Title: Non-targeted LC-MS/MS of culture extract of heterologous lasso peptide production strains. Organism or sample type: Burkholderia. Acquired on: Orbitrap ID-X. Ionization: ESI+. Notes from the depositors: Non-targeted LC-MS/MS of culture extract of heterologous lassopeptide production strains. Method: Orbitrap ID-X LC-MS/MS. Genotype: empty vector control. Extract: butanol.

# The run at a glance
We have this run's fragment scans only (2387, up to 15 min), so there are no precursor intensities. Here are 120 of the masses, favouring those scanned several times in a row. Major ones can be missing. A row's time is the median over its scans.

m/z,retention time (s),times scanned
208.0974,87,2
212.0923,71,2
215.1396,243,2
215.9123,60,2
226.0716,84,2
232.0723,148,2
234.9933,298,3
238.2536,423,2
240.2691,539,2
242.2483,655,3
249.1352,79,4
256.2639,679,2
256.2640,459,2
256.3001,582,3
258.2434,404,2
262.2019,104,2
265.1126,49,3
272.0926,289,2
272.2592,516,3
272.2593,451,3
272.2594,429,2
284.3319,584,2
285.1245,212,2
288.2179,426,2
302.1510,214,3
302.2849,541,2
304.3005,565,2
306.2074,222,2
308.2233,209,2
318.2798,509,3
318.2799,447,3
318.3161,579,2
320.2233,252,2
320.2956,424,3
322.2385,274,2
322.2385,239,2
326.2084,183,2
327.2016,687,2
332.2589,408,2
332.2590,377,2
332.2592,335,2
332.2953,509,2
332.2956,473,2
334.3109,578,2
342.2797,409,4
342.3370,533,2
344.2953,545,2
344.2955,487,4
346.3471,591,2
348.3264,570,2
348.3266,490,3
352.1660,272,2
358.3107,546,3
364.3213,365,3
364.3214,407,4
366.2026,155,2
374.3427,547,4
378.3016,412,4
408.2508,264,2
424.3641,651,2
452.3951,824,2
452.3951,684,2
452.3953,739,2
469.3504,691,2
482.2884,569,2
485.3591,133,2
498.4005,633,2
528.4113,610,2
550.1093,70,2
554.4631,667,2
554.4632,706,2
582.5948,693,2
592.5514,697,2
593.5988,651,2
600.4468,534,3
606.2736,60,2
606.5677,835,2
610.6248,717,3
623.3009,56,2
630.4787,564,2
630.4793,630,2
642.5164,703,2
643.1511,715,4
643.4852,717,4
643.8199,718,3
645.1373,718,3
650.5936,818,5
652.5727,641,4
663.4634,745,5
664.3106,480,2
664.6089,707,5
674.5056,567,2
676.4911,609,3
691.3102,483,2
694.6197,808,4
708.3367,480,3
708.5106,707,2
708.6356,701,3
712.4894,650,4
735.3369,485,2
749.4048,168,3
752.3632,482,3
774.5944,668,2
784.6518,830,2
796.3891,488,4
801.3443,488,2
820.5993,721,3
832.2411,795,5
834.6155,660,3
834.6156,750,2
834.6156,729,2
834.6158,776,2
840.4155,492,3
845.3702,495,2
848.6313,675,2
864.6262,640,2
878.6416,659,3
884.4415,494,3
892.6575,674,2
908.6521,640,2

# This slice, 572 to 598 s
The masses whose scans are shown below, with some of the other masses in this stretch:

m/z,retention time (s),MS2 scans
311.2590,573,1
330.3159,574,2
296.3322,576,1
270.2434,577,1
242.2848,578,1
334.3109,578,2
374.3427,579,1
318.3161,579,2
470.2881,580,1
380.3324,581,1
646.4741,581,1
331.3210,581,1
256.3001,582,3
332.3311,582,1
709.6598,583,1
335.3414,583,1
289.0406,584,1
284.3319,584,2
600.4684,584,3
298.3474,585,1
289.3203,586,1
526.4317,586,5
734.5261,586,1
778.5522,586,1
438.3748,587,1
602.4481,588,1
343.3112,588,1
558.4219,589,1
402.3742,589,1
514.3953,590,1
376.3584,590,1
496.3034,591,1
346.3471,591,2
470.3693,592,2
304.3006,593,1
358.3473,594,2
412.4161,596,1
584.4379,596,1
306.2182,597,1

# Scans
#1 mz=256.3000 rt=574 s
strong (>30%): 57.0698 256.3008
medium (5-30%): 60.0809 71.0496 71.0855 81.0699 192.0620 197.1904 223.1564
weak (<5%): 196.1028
Composition C17H38N+; not identified further. Confidence 1.00. Class: Organonitrogen compounds.
Peak assignments: 57.0698 C4H9+ | 60.0809 C3H10N+ | 71.0855 C5H11+ | 256.3008 C17H38N+ precursor

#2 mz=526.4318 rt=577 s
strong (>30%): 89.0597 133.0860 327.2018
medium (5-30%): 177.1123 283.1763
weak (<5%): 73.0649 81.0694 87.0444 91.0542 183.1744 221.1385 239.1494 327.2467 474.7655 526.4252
Likely formula C27H56O8 ([M+NH4]+, ion C27H60NO8+). Confidence 0.99.
Peak assignments: 183.1744 C12H23O+ | 327.2018 C14H31O8+ | 526.4252 C27H60NO8+ precursor
Chance of each structure for C27H56O8 [M+NH4]+: CCCCCCCCCCCCCOCCOCCOCCOCCOCCOCCOCCO, p=19% | CCCCCCCCCCCC(C)OCCOCCOCCOCCOCCOCCOCCO (in silico), p=10% | none of these, p=71%

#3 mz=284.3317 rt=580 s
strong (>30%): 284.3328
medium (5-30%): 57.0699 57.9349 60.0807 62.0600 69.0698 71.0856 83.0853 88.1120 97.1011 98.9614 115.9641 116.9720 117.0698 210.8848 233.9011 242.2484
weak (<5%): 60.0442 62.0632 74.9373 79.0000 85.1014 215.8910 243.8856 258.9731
Composition C19H42N+; not identified further.

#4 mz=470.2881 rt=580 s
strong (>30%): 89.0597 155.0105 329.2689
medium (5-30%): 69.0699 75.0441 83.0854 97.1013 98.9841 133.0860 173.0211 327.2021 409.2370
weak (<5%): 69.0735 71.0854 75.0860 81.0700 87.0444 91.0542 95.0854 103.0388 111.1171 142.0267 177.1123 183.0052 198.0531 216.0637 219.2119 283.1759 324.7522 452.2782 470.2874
Composition C21H45NO8P+; not identified further. Confidence 1.00. Class: Glycerophospholipids.
Peak assignments: 69.0699 C5H9+ | 75.0441 C3H7O2+ | 83.0854 C6H11+ | 89.0597 C4H9O2+ | 97.1013 C7H13+ | 98.9841 H4O4P+ | 133.0860 C6H13O3+ | 155.0105 C3H8O5P+ | 173.0211 C3H10O6P+ | 177.1123 C8H17O4+ | 198.0531 C5H13NO5P+ | 216.0637 C5H15NO6P+ | 329.2689 C19H37O4+ | 470.2874 C21H45NO8P+ precursor

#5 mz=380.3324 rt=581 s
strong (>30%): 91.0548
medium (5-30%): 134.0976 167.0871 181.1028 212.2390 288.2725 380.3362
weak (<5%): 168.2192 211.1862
Candidate ion formulas, none certain: C27H42N+, score 0.26. Fragments with one fitting formula: 91.0548 C7H7+. Commonly read as 91.0548 (benzyl or tropylium), though other structures fit.

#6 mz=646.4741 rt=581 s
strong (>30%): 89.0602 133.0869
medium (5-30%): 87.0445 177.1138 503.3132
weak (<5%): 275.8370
Ion formula probably C31H68NO12+. This ion alone may not settle the call. Confidence 0.65.
Peak assignments: 87.0445 C4H7O2+ | 89.0602 C4H9O2+ | 177.1138 C11H15NO+•

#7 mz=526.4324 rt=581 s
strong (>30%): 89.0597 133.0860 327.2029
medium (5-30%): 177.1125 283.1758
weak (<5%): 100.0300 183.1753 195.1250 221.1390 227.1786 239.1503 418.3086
Likely formula C27H56O8 ([M+NH4]+, ion C27H60NO8+). Confidence 0.99.
Peak assignments: 283.1758 C12H27O7+
Chance of each structure for C27H56O8 [M+NH4]+: CCCCCCCCCCCCCOCCOCCOCCOCCOCCOCCOCCO, p=19% | CCCCCCCCCCCC(C)OCCOCCOCCOCCOCCOCCOCCO (in silico), p=10% | none of these, p=71%

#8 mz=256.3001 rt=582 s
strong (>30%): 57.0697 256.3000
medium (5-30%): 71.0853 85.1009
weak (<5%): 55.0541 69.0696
Composition C17H38N+; not identified further. Confidence 1.00. Class: Organonitrogen compounds.
Peak assignments: 57.0697 C4H9+ | 71.0853 C5H11+ | 85.1009 C6H13+ | 256.3000 C17H38N+ precursor

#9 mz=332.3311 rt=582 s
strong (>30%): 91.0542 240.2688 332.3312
[M]+ of C23H42N: Benzyl-dimethyl-tetradecylammonium, CCCCCCCCCCCCCC[N+](C)(C)Cc1ccccc1, or an isomer much like it. Confidence 0.97.
Peak assignments: 91.0542 C7H7+ | 240.2688 C16H34N+ (loss of C7H8) | 332.3312 C23H42N+ precursor

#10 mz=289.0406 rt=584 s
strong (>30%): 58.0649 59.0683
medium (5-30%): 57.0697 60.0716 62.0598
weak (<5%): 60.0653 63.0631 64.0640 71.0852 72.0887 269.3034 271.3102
Fragments with one fitting formula: 62.0598 C2H8NO+, 58.0649 C3H8N+, 57.0697 C4H9+.

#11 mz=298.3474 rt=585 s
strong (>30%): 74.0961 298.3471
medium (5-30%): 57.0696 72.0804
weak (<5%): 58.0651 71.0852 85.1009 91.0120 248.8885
Composition C20H44N+; not identified further. Confidence 1.00.
Peak assignments: 57.0696 C4H9+ | 71.0852 C5H11+ | 72.0804 C4H10N+ | 74.0961 C4H12N+ | 298.3471 C20H44N+ precursor

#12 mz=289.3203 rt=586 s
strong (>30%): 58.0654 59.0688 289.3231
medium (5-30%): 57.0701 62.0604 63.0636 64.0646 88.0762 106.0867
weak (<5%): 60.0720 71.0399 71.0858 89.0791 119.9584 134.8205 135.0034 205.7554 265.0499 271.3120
Fragments with one fitting formula: 88.0762 C4H10NO+, 62.0604 C2H8NO+, 58.0654 C3H8N+, 57.0701 C4H9+.

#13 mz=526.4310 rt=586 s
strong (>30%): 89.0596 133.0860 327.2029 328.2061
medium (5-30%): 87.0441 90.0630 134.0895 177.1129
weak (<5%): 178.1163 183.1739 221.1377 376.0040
Likely formula C27H56O8 ([M+NH4]+, ion C27H60NO8+). Confidence 0.92. Class: Organooxygen compounds.
Peak assignments: 87.0441 C4H7O2+ | 183.1739 C12H23O+
Chance of each structure for C27H56O8 [M+NH4]+: CCCCCCCCCCCCCOCCOCCOCCOCCOCCOCCOCCO, p=18% | CCCCCCCCCCCC(C)OCCOCCOCCOCCOCCOCCOCCO (in silico), p=6% | none of these, p=76%

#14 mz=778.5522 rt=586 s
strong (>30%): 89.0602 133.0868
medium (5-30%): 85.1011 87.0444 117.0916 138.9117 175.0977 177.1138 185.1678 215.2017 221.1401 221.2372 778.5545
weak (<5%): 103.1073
Fragments with one fitting formula: 89.0602 C4H9O2+, 87.0444 C4H7O2+, 85.1011 C6H13+. Commonly read as 89.0602 (polyethylene glycol unit), though other structures fit.

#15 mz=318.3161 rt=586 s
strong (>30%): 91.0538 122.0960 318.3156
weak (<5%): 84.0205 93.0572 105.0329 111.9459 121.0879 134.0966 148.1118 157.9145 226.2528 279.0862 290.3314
Composition C22H40N+; not identified further. Confidence 1.00.
Peak assignments: 91.0538 C7H7+ | 122.0960 C8H12N+ | 134.0966 C9H12N+ | 148.1118 C10H14N+ | 226.2528 C15H32N+ (loss of C7H8) | 318.3156 C22H40N+ precursor

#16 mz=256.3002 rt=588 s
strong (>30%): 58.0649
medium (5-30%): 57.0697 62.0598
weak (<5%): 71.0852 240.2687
Composition C17H38N+; not identified further. Confidence 1.00. Class: Organonitrogen compounds.
Peak assignments: 57.0697 C4H9+ | 58.0649 C3H8N+
Chance of each structure: Trimethyltetradecylammonium, CCCCCCCCCCCCCC[N+](C)(C)C as [M]+, p=25% | N,N-dimethylpentadecan-1-amine, CCCCCCCCCCCCCCCN(C)C as [M+H]+, p=3% | none of these, p=72%

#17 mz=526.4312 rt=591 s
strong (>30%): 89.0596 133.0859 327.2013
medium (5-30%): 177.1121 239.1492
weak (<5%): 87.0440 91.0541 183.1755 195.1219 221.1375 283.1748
Likely formula C27H56O8 ([M+NH4]+, ion C27H60NO8+). Confidence 0.99.
Peak assignments: 239.1492 C10H23O6+ | 283.1748 C12H27O7+ | 327.2013 C14H31O8+
Chance of each structure for C27H56O8 [M+NH4]+: CCCCCCCCCCCCCOCCOCCOCCOCCOCCOCCOCCO, p=19% | CCCCCCCCCCCC(C)OCCOCCOCCOCCOCCOCCOCCO (in silico), p=10% | none of these, p=71%

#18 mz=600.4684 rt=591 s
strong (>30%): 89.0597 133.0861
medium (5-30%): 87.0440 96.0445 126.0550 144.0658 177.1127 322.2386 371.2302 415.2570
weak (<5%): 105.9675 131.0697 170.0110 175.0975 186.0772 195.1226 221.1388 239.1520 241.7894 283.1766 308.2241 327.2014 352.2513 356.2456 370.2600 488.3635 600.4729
Ion formula probably C30H66NO10+. Confidence 0.65.
Peak assignments: 87.0440 C4H7O2+ | 89.0597 C4H9O2+ | 133.0861 C6H13O3+ | 177.1127 C8H17O4+ | 322.2386 C19H32NO3+ | 600.4729 C30H66NO10+ precursor

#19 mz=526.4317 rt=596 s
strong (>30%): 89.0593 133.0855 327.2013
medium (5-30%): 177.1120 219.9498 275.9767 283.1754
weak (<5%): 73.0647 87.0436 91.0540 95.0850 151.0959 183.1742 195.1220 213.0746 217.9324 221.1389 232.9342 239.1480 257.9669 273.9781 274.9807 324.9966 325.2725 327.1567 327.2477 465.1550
Likely formula C27H56O8 ([M+NH4]+, ion C27H60NO8+). Confidence 0.88.
Peak assignments: 87.0436 C4H7O2+ | 283.1754 C12H27O7+ | 327.2013 C14H31O8+
Chance of each structure for C27H56O8 [M+NH4]+: CCCCCCCCCCCCCOCCOCCOCCOCCOCCOCCOCCO, p=18% | CCCCCCCCCCCC(C)OCCOCCOCCOCCOCCOCCOCCO (in silico), p=6% | none of these, p=76%

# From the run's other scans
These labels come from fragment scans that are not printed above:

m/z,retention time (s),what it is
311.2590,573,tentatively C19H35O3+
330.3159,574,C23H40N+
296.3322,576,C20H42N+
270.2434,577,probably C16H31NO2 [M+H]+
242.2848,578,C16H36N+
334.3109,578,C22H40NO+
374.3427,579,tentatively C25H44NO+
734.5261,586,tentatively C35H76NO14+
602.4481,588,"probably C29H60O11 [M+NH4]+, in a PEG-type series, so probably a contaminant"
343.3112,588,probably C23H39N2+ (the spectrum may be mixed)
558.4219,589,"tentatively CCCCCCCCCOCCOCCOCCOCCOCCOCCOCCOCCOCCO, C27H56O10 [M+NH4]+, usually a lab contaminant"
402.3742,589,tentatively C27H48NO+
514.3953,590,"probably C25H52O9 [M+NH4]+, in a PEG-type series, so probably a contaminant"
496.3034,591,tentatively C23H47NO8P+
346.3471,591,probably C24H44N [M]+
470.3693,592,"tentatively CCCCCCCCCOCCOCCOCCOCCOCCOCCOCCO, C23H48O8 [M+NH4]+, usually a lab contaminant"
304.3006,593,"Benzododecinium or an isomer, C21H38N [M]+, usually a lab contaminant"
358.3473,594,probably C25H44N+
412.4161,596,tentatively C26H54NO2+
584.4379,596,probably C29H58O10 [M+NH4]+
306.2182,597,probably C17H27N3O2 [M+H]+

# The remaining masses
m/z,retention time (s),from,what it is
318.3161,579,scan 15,C22H40N+
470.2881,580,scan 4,C21H45NO8P+
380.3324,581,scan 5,unknown
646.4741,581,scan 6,"tentatively C31H68NO12+, in a PEG-type series, so probably a contaminant"
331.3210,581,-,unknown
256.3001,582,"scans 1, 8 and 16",C17H38N+
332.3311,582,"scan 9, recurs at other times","Benzyl-dimethyl-tetradecylammonium or an isomer, C23H42N [M]+, usually a lab contaminant (perhaps background, or a peak's tail)"
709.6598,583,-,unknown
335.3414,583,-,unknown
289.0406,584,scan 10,unknown
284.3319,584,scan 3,probably C19H42N+
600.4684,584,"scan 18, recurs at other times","tentatively C30H66NO10+ (perhaps background, or a peak's tail)"
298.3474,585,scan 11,C20H44N+
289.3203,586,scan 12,unknown
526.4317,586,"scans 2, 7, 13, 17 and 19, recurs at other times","probably C27H56O8 [M+NH4]+ (perhaps background, or a peak's tail)"
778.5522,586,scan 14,unknown
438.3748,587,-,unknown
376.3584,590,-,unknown